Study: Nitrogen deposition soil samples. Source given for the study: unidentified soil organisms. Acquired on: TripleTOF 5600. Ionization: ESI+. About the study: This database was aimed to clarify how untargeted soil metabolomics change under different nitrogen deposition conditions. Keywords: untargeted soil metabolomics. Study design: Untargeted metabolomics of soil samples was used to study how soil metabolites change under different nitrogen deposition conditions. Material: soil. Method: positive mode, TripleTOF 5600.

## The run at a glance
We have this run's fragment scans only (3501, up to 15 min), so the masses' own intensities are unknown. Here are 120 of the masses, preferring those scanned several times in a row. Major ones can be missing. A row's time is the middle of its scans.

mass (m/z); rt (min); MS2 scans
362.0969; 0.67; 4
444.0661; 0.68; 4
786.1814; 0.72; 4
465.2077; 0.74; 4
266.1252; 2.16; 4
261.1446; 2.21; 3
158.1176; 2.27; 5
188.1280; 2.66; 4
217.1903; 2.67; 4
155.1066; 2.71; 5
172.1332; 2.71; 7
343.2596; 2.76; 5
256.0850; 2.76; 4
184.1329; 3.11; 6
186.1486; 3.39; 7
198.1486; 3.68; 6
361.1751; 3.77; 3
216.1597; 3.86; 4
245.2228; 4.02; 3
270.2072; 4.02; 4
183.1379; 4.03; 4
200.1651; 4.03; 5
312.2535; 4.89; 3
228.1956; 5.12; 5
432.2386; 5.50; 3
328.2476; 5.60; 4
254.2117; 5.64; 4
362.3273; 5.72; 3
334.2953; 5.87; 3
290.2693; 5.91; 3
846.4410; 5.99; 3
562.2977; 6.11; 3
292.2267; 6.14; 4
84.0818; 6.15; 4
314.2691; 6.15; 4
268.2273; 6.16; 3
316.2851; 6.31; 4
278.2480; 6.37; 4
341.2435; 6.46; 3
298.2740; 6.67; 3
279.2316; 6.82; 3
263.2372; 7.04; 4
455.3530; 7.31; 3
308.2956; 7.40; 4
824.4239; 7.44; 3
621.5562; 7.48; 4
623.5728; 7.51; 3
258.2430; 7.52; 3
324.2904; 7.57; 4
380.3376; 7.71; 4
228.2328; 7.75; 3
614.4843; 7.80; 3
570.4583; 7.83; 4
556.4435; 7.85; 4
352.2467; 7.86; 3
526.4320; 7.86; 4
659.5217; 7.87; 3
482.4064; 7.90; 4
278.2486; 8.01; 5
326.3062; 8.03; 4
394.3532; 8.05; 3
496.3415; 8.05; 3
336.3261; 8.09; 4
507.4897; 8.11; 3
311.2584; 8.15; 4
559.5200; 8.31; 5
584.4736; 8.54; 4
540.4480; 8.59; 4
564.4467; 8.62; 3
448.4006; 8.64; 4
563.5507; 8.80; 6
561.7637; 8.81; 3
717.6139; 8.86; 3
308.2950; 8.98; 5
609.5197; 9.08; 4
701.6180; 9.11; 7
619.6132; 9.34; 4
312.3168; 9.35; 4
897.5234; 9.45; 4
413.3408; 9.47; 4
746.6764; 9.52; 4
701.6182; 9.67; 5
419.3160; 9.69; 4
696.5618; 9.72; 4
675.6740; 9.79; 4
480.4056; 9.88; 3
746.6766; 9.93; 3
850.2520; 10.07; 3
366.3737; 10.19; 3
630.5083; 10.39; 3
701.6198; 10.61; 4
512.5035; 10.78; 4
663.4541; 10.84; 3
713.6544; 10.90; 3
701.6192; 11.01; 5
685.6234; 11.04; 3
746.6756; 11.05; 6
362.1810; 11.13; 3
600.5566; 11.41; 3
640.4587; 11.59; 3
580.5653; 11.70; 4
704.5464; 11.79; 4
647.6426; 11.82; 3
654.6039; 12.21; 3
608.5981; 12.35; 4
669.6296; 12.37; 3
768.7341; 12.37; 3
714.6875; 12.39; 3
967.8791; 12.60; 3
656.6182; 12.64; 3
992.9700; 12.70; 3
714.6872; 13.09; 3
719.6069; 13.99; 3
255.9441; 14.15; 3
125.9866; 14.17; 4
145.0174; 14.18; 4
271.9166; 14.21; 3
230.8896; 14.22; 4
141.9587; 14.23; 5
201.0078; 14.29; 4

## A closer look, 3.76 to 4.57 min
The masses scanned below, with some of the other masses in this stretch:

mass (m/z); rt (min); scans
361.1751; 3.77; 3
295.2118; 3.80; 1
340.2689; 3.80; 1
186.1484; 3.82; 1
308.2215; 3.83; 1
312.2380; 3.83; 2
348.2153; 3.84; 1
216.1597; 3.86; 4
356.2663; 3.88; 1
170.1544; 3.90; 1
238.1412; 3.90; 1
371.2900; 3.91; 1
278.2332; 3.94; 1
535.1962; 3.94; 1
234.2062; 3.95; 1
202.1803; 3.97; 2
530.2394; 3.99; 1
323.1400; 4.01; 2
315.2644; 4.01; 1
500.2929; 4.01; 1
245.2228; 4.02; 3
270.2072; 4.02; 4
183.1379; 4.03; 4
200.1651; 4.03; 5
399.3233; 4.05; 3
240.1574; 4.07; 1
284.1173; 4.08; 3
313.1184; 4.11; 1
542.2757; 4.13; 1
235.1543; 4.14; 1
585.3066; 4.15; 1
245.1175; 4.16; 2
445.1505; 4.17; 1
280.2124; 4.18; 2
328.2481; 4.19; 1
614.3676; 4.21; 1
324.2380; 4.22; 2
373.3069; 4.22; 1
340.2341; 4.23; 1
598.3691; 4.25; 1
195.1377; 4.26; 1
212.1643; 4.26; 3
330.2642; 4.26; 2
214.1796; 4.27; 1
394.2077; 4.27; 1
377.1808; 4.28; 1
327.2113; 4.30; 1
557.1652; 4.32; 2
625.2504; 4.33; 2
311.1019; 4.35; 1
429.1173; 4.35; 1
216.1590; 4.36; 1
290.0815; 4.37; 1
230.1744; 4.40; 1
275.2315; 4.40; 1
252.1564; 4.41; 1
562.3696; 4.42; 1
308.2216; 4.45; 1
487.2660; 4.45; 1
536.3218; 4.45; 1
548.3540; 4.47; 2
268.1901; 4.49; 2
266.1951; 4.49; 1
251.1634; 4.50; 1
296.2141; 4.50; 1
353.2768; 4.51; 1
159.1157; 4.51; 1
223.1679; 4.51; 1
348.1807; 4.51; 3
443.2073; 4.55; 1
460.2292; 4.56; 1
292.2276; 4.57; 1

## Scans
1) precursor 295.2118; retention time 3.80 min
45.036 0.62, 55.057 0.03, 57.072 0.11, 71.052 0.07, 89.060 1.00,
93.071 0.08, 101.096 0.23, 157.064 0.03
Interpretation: [M+H]+ of C14H30O6; best candidate, uncertain: 2-[2-[2-[2-(2-butoxyethoxy)ethoxy]ethoxy]ethoxy]ethanol, CCCCOCCOCCOCCOCCOCCO. Estimated probability 0.64. Likely class: Organooxygen compounds.
Peak assignments:
89.060: C4H9O2+
93.071: C7H9+
101.096: C6H13O+ (C8H18O5 lost)
Chance of each structure for C14H30O6 [M+H]+:
2-[2-[2-[2-(2-butoxyethoxy)ethoxy]ethoxy]ethoxy]ethanol, CCCCOCCOCCOCCOCCOCCO (0.64)
something else (0.36)

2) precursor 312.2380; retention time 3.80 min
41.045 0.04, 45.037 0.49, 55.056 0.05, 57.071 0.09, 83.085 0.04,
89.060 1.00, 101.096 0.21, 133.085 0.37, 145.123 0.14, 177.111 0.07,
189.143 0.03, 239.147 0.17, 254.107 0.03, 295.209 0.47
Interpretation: Comes out with scan 1, and the two masses fit one molecule, C14H30O6, as [M+H]+ there and [M+NH4]+ here. The ion is then C14H34NO6+.
Peak assignments:
57.071: C4H9+
83.085: C6H11+
89.060: C4H9O2+
101.096: C6H13O+
133.085: C6H13O3+
145.123: C8H17O2+
Chance of each structure for C14H30O6 [M+NH4]+:
2-[2-[2-[2-(2-butoxyethoxy)ethoxy]ethoxy]ethoxy]ethanol, CCCCOCCOCCOCCOCCOCCO (0.37)
something else (0.63)

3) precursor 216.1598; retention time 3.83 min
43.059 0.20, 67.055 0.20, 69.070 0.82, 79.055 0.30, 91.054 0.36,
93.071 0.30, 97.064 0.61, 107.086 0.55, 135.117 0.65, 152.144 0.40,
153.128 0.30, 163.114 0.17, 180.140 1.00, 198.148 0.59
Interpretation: C11H22NO3+; most likely C11H21NO3 as [M+H]+. No structure assigned. Estimated probability 0.93. Likely class: Fatty Acyls. This scan alone may not settle the call.
Peak assignments:
67.055: C5H7+ (C6H15NO3 lost)
69.070: C5H9+ (C6H13NO3 lost)
79.055: C6H7+
91.054: C7H7+
93.071: C7H9+
97.064: C6H9O+ (C5H13NO2 lost)
107.086: C8H11+
135.117: C10H15+
152.144: C10H18N+ (CH2O2 + H2O lost)
153.128: C10H17O+ (CH5NO2 lost)
180.140: C11H18NO+ (2 H2O lost)
198.148: C11H20NO2+ (H2O lost)
Chance of each structure for C11H21NO3 [M+H]+:
11-amino-11-oxoundecanoic acid, NC(=O)CCCCCCCCCC(=O)O (in silico) (0.16)
something else (0.84)

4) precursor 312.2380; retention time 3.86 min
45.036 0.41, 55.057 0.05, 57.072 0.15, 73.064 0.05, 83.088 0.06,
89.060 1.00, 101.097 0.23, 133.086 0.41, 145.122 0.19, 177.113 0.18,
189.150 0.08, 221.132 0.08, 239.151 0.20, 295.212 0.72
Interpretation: Appears at about the same time as scan 1, and the two masses fit one molecule, C14H30O6, as [M+H]+ there and [M+NH4]+ here. So this ion is probably C14H34NO6+.
Peak assignments:
73.064: C4H9O+
89.060: C4H9O2+
101.097: C6H13O+
133.086: C6H13O3+
145.122: C8H17O2+
239.151: C10H23O6+ (C4H11N lost)
295.212: C14H31O6+ (NH3 lost)
Chance of each structure for C14H30O6 [M+NH4]+:
2-[2-[2-[2-(2-butoxyethoxy)ethoxy]ethoxy]ethoxy]ethanol, CCCCOCCOCCOCCOCCOCCO (0.46)
something else (0.54)

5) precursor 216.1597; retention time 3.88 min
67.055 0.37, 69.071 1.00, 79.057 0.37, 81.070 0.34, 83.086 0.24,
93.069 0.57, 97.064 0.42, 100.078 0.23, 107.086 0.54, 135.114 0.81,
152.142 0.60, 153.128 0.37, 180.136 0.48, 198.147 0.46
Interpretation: Composition C11H22NO3+; not identified further. This scan alone may not settle the call.

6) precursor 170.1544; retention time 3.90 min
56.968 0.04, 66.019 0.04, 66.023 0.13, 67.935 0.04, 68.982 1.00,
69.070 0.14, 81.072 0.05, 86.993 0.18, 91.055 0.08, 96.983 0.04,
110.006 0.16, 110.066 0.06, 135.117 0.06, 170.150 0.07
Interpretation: Composition C10H20NO+; not identified further. Some main peaks are unassigned, so the spectrum may be mixed.

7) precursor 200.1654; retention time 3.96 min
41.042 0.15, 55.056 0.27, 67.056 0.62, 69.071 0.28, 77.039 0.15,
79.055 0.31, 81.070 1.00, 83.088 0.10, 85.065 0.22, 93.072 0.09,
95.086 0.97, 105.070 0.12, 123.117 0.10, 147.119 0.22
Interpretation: Composition C11H22NO2+; not identified further. This scan alone may not settle the call. Estimated probability 0.93.
Peak assignments:
77.039: C6H5+
79.055: C6H7+
81.070: C6H9+ (C5H13NO2 lost)
85.065: C5H9O+ (C6H13NO lost)
95.086: C7H11+ (C4H11NO2 lost)
105.070: C8H9+
123.117: C9H15+ (C2H7NO2 lost)

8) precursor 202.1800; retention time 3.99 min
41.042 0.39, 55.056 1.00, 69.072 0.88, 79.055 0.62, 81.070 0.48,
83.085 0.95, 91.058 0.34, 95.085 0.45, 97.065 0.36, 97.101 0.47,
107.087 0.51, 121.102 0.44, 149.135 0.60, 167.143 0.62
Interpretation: C11H24NO2+; most likely C11H23NO2 as [M+H]+. No structure assigned. This scan alone may not settle the call. Estimated probability 0.79.
Peak assignments:
79.055: C6H7+
81.070: C6H9+
83.085: C6H11+ (C5H13NO2 lost)
95.085: C7H11+
97.065: C6H9O+
97.101: C7H13+ (C4H11NO2 lost)
121.102: C9H13+
167.143: C11H19O+ (H2O + NH3 lost)
Chance of each structure for C11H23NO2 [M+H]+:
11-aminoundecanoicacid, NCCCCCCCCCCC(=O)O (0.23)
3-hydroxyundecanamide, CCCCCCCCC(O)CC(N)=O (0.04)
something else (0.73)

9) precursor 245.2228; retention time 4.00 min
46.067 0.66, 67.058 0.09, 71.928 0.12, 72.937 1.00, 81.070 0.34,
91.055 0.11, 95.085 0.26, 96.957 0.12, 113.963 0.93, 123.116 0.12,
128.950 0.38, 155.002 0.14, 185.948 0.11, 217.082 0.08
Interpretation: Fragments with one fitting formula: 81.070 C6H9+.

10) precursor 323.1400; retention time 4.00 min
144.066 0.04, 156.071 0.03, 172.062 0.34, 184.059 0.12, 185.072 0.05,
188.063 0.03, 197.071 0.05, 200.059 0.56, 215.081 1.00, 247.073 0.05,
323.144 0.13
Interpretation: Ion formula probably C19H19N2O3+. Estimated probability 0.58.
Peak assignments:
172.062: C10H8N2O+•
185.072: C11H9N2O+ (C8H10O2 lost)
197.071: C12H9N2O+ (C7H10O2 lost)
200.059: C11H8N2O2+•
215.081: C12H11N2O2+ (C7H8O lost)

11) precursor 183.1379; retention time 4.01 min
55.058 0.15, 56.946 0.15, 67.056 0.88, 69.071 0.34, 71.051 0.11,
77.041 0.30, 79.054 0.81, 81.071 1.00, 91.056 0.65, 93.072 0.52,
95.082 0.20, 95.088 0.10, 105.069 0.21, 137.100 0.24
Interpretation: Composition C11H19O2+; not identified further. Another ion of the same compound would help confirm this.

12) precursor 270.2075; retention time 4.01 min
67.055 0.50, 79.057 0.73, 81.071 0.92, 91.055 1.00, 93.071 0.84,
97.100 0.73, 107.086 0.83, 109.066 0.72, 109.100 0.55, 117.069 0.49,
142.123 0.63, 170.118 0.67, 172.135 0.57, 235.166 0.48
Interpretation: C15H28NO3+; most likely C15H27NO3 as [M+H]+. No structure assigned. This scan alone may not settle the call. Estimated probability 0.86.
Peak assignments:
67.055: C5H7+
81.071: C6H9+ (C9H19NO3 lost)
91.055: C7H7+
93.071: C7H9+ (C8H19NO3 lost)
107.086: C8H11+ (C7H17NO3 lost)
109.066: C7H9O+ (C8H19NO2 lost)
142.123: C8H16NO+ (C7H12O2 lost)
170.118: C9H16NO2+ (C6H12O lost)

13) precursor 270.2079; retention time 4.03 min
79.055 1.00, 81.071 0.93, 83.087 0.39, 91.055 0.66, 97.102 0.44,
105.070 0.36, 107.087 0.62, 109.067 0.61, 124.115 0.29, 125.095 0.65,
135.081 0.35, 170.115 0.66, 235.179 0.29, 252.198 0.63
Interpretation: Composition C15H28NO3+; not identified further. This scan alone may not settle the call.

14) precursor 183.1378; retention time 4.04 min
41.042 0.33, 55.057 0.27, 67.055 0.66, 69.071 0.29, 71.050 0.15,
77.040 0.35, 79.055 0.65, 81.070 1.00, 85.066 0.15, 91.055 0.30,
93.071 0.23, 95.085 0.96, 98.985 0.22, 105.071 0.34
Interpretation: C11H19O2+; most likely C11H18O2 as [M+H]+. No structure assigned. Estimated probability 0.86.
Peak assignments:
67.055: C5H7+ (C6H12O2 lost)
69.071: C5H9+ (C6H10O2 lost)
71.050: C4H7O+ (C7H12O lost)
79.055: C6H7+ (C5H12O2 lost)
81.070: C6H9+ (C5H10O2 lost)
91.055: C7H7+
93.071: C7H9+ (C4H10O2 lost)
95.085: C7H11+ (C4H8O2 lost)
105.071: C8H9+

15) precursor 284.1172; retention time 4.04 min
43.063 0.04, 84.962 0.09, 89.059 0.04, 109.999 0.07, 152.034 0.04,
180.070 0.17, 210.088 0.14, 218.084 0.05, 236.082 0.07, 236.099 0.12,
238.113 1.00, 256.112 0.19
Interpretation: Unassigned.

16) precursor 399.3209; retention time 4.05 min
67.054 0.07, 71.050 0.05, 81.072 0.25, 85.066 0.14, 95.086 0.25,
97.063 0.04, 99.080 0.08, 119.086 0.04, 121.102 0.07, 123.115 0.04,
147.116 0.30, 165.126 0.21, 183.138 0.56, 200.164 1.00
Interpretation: Composition C22H43N2O4+; not identified further. Estimated probability 0.90.
Peak assignments:
67.054: C5H7+
71.050: C4H7O+
85.066: C5H9O+
95.086: C7H11+
99.080: C6H11O+
119.086: C9H11+
121.102: C9H13+
147.116: C11H15+
183.138: C11H19O2+
200.164: C11H22NO2+ (C11H21NO2 lost)

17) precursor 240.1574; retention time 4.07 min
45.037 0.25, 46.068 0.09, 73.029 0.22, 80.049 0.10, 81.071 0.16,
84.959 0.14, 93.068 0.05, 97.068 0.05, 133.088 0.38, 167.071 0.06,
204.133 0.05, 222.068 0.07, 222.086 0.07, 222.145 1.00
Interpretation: Fragments with one fitting formula: 73.029 C3H5O2+.

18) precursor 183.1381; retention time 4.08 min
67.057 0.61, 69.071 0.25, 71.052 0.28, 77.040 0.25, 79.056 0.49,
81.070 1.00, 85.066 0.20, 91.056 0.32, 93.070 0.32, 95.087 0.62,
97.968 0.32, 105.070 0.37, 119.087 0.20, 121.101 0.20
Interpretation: Composition C11H19O2+; not identified further. Another ion of the same compound would help confirm this.

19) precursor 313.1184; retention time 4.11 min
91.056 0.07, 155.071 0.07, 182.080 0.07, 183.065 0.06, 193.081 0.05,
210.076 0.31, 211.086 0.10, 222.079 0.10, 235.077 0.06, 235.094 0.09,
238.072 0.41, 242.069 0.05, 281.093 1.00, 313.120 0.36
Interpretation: C17H17N2O4+; most likely C17H16N2O4 as [M+H]+. No structure assigned. Estimated probability 0.92.
Peak assignments:
155.071: C8H11O3+ (C9H6N2O lost)
183.065: C9H11O4+ (C8H6N2 lost)
210.076: C10H12NO4+ (C7H5N lost)
211.086: C13H11N2O+ (C4H6O3 lost)
235.077: C16H11O2+ (CH6N2O2 lost)
281.093: C16H13N2O3+ (CH4O lost)
313.120: C17H17N2O4+ precursor

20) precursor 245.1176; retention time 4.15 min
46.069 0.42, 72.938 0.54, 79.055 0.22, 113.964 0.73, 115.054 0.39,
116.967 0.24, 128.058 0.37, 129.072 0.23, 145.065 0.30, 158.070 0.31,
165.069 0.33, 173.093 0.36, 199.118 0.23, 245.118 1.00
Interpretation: Ion formula probably C15H17O3+. Some main peaks are unassigned, so the spectrum may be mixed.

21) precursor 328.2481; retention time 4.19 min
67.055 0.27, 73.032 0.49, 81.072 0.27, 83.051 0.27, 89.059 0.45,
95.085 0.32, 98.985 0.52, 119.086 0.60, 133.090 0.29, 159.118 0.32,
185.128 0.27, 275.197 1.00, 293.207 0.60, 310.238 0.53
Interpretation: Ion formula probably C18H34NO4+.

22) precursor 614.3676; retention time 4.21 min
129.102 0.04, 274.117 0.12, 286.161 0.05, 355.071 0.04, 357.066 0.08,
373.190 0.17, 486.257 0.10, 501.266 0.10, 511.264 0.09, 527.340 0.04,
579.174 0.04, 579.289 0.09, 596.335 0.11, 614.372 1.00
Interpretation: Not annotated.

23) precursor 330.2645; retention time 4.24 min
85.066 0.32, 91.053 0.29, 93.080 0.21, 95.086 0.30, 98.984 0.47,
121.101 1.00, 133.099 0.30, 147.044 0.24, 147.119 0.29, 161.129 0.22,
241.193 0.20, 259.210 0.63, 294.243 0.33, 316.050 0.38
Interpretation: Composition C18H36NO4+; not identified further.

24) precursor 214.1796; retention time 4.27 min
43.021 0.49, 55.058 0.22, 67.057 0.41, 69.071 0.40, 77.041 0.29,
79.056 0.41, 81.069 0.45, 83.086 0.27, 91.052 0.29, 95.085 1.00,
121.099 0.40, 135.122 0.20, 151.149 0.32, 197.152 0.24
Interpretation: Composition C12H24NO2+; not identified further. This scan alone may not settle the call.

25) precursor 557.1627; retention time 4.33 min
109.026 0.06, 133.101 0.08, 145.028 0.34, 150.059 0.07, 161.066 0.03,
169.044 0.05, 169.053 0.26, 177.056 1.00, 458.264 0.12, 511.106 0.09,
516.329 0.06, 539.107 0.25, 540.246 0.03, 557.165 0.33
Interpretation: C28H29O12+; most likely C28H30O13 as [M+H-H2O]+. No structure assigned. This scan alone may not settle the call. Estimated probability 0.73.
Peak assignments:
133.101: C10H13+
145.028: C9H5O2+
177.056: C10H9O3+
557.165: C28H29O12+ precursor

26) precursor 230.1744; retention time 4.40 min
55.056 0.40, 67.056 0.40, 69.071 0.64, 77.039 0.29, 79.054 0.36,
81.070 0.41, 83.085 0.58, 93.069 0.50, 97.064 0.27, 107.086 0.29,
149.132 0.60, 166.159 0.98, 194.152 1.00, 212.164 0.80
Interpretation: C12H24NO3+; most likely C12H23NO3 as [M+H]+. No structure assigned. Estimated probability 0.99. Likely class: Fatty Acyls.
Peak assignments:
69.071: C5H9+ (C7H15NO3 lost)
77.039: C6H5+
79.054: C6H7+
81.070: C6H9+ (C6H15NO3 lost)
83.085: C6H11+ (C6H13NO3 lost)
93.069: C7H9+
97.064: C6H9O+ (C6H15NO2 lost)
107.086: C8H11+
149.132: C11H17+
166.159: C11H20N+ (CH2O2 + H2O lost)
212.164: C12H22NO2+ (H2O lost)
Chance of each structure for C12H23NO3 [M+H]+:
12-amino-12-oxododecanoic acid, NC(=O)CCCCCCCCCCC(=O)O (in silico) (0.20)
something else (0.80)

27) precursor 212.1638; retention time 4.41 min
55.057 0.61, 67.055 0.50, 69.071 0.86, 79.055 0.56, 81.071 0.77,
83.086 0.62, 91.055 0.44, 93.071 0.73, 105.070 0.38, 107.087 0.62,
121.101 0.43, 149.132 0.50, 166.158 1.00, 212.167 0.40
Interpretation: Composition C12H22NO2+; not identified further. Estimated probability 1.00.
Peak assignments:
67.055: C5H7+ (C7H15NO2 lost)
79.055: C6H7+ (C6H15NO2 lost)
81.071: C6H9+ (C6H13NO2 lost)
83.086: C6H11+ (C6H11NO2 lost)
91.055: C7H7+
93.071: C7H9+ (C5H13NO2 lost)
105.070: C8H9+
121.101: C9H13+ (C3H9NO2 lost)
149.132: C11H17+ (CH5NO2 lost)
166.158: C11H20N+ (CH2O2 lost)

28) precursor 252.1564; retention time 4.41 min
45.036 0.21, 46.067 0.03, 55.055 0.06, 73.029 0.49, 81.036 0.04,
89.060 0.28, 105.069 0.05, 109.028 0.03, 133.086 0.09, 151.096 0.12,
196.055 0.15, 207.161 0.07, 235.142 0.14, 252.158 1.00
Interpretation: Comes out with scan 26, and the two masses fit one molecule, C12H23NO3, as [M+H]+ there and [M+Na]+ here. The ion is then C12H23NNaO3+.
Peak assignments:
55.055: C4H7+ (C8H16NNaO3 lost)
73.029: C3H5O2+ (C9H18NNaO lost)
109.028: C6H5O2+
252.158: C12H23NNaO3+ precursor

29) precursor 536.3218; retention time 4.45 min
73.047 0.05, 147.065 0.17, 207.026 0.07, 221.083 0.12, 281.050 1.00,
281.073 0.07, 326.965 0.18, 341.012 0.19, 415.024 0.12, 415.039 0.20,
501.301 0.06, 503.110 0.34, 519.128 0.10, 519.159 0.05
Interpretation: Likely siloxane background ion. Estimated probability 0.95.

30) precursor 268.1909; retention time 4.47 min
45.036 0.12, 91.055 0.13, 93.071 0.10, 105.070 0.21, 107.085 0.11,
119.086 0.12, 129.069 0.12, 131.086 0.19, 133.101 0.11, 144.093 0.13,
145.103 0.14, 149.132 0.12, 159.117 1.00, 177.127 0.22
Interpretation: C15H26NO3+; most likely C15H22O3 as [M+NH4]+. No structure assigned. Estimated probability 0.82.
Peak assignments:
91.055: C7H7+ (C8H19NO3 lost)
93.071: C7H9+ (C8H17NO3 lost)
105.070: C8H9+ (C7H17NO3 lost)
107.085: C8H11+ (C7H15NO3 lost)
119.086: C9H11+ (C6H15NO3 lost)
131.086: C10H11+
133.101: C10H13+ (C5H13NO3 lost)
144.093: C11H12+•
149.132: C11H17+ (C4H9NO3 lost)
159.117: C12H15+
177.127: C12H17O+ (C3H9NO2 lost)

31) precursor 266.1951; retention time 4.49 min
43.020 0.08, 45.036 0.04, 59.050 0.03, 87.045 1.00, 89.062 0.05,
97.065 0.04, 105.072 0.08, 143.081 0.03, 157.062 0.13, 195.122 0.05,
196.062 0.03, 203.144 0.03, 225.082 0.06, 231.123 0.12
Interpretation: Candidate ion formulas, none certain: C12H28NO5+ 0.12.

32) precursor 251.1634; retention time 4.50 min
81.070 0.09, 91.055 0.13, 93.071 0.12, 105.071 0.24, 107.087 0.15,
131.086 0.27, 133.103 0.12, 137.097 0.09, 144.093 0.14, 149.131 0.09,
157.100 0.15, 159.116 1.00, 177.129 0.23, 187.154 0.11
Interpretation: Appears at about the same time as scan 30, and together they fit one molecule, C15H22O3, as [M+NH4]+ there and [M+H]+ here. That would make the ion C15H23O3+.

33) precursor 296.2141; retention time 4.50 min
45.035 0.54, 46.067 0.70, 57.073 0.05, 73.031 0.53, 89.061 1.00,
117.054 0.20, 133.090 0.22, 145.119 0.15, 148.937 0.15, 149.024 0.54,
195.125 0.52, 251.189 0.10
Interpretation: Fragments with one fitting formula: 45.035 C2H5O+.

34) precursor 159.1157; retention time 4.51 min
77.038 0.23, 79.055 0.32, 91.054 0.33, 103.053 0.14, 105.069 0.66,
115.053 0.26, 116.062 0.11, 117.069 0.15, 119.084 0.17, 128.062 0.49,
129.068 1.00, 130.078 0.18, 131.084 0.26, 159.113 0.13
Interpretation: Ion formula probably C12H15+. This spectrum alone may not be enough to confirm it.

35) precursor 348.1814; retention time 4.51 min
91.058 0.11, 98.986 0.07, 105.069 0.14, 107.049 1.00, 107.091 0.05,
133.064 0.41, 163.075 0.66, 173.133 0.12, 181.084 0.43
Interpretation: C19H26NO5+; most likely C19H22O5 as [M+NH4]+. No structure assigned. Estimated probability 0.89. Likely class: Benzene and substituted derivatives.
Peak assignments:
107.049: C7H7O+
133.064: C9H9O+
163.075: C10H11O2+ (C9H15NO3 lost)
173.133: C13H17+ (C6H9NO5 lost)
Chance of each structure for C19H22O5 [M+NH4]+:
OCC(O)COc1ccc(Cc2ccc(OCC3CO3)cc2)cc1 (0.59)
something else (0.41)

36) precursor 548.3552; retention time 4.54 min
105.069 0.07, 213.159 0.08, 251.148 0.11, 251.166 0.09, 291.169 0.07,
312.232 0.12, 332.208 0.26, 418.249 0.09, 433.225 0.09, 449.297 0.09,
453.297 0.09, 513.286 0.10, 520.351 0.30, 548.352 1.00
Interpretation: C27H46N7O5+; most likely C27H45N7O5 as [M+H]+. No structure assigned. This scan alone may not settle the call. Estimated probability 0.73.
Peak assignments:
105.069: C8H9+
251.166: C15H23O3+
312.232: C21H30NO+
332.208: C17H26N5O2+
449.297: C23H39N5O4+•
453.297: C25H37N6O2+
548.352: C27H46N7O5+ precursor

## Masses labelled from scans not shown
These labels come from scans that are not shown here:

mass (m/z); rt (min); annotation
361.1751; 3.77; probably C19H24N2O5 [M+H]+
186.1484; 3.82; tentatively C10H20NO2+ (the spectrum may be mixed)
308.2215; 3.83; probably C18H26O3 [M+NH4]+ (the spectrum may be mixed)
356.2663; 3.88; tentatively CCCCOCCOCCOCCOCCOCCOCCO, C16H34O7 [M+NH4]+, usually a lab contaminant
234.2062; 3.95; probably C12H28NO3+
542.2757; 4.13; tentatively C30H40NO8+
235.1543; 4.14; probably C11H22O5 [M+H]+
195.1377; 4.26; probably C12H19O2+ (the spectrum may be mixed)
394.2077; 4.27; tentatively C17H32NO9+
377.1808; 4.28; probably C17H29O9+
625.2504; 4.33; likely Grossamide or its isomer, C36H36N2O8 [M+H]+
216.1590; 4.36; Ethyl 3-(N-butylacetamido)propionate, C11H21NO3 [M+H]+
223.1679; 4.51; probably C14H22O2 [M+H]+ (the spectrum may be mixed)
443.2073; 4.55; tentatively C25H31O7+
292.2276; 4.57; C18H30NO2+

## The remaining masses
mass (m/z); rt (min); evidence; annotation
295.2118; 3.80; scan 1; tentatively 2-[2-[2-[2-(2-butoxyethoxy)ethoxy]ethoxy]ethoxy]ethanol, C14H30O6 [M+H]+, usually a lab contaminant
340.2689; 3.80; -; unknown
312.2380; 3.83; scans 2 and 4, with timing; probably [M+NH4]+ of the molecule that gives 295.2118 (C14H30O6), usually a lab contaminant
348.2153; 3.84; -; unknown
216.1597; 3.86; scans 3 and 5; probably C11H21NO3 [M+H]+
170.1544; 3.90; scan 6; probably C10H20NO+ (the spectrum may be mixed)
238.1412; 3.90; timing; probably [M+Na]+ of the molecule that gives 216.1597 (C11H21NO3)
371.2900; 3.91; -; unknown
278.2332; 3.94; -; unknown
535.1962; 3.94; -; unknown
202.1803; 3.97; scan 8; probably C11H23NO2 [M+H]+
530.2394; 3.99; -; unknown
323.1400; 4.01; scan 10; tentatively C19H19N2O3+
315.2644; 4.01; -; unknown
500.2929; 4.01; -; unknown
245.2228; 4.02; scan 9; unknown
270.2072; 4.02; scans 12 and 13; probably C15H27NO3 [M+H]+
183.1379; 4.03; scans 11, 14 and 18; probably C11H18O2 [M+H]+
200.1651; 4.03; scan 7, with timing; probably [M+NH4]+ of the molecule that gives 183.1379 (C11H18O2)
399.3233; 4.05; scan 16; C22H43N2O4+
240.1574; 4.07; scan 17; unknown
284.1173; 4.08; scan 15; unknown
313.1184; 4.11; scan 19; probably C17H16N2O4 [M+H]+
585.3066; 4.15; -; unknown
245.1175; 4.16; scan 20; tentatively C15H17O3+ (the spectrum may be mixed)
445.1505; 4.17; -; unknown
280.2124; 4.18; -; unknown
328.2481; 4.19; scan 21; tentatively C18H34NO4+
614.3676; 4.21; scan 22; unknown
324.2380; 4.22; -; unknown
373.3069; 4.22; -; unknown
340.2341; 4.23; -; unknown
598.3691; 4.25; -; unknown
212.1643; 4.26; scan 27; C12H22NO2+
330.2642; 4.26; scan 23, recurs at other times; probably C18H36NO4+ (perhaps background, or a peak's tail)
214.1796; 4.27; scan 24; probably C12H24NO2+
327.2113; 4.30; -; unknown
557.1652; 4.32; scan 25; probably C28H30O13 [M+H-H2O]+
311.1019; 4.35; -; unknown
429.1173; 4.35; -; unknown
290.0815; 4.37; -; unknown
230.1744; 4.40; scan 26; probably C12H23NO3 [M+H]+
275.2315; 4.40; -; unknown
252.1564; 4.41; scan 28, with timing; probably [M+Na]+ of the molecule that gives 230.1744 (C12H23NO3)
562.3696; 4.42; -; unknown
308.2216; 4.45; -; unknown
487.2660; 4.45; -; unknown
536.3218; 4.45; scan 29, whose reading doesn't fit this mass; unknown
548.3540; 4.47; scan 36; probably C27H45N7O5 [M+H]+
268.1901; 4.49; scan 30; probably C15H22O3 [M+NH4]+
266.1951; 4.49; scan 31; unknown
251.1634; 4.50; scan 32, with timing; probably [M+H]+ of the molecule that gives 268.1901 (C15H22O3)
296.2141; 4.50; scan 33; unknown
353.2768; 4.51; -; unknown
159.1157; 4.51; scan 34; tentatively C12H15+
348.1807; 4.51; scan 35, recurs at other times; probably C19H22O5 [M+NH4]+ (perhaps background, or a peak's tail)
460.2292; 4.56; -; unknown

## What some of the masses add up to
- At 3.80 min, 2 masses probably come from one molecule, tentatively 2-[2-[2-[2-(2-butoxyethoxy)ethoxy]ethoxy]ethoxy]ethanol (C14H30O6), usually a lab contaminant: 295.2118 [M+H]+ and 312.2380 [M+NH4]+.
- At 3.86 min, 2 masses probably come from one molecule, C11H21NO3: 216.1597 [M+H]+ and 238.1412 [M+Na]+.
- At 4.03 min, 2 masses probably come from one molecule, C11H18O2: 183.1379 [M+H]+ and 200.1651 [M+NH4]+.
- At 4.40 min, 2 masses probably come from one molecule, C12H23NO3: 230.1744 [M+H]+ and 252.1564 [M+Na]+.
- At 4.49 min, 2 masses probably come from one molecule, C15H22O3: 268.1901 [M+NH4]+ and 251.1634 [M+H]+.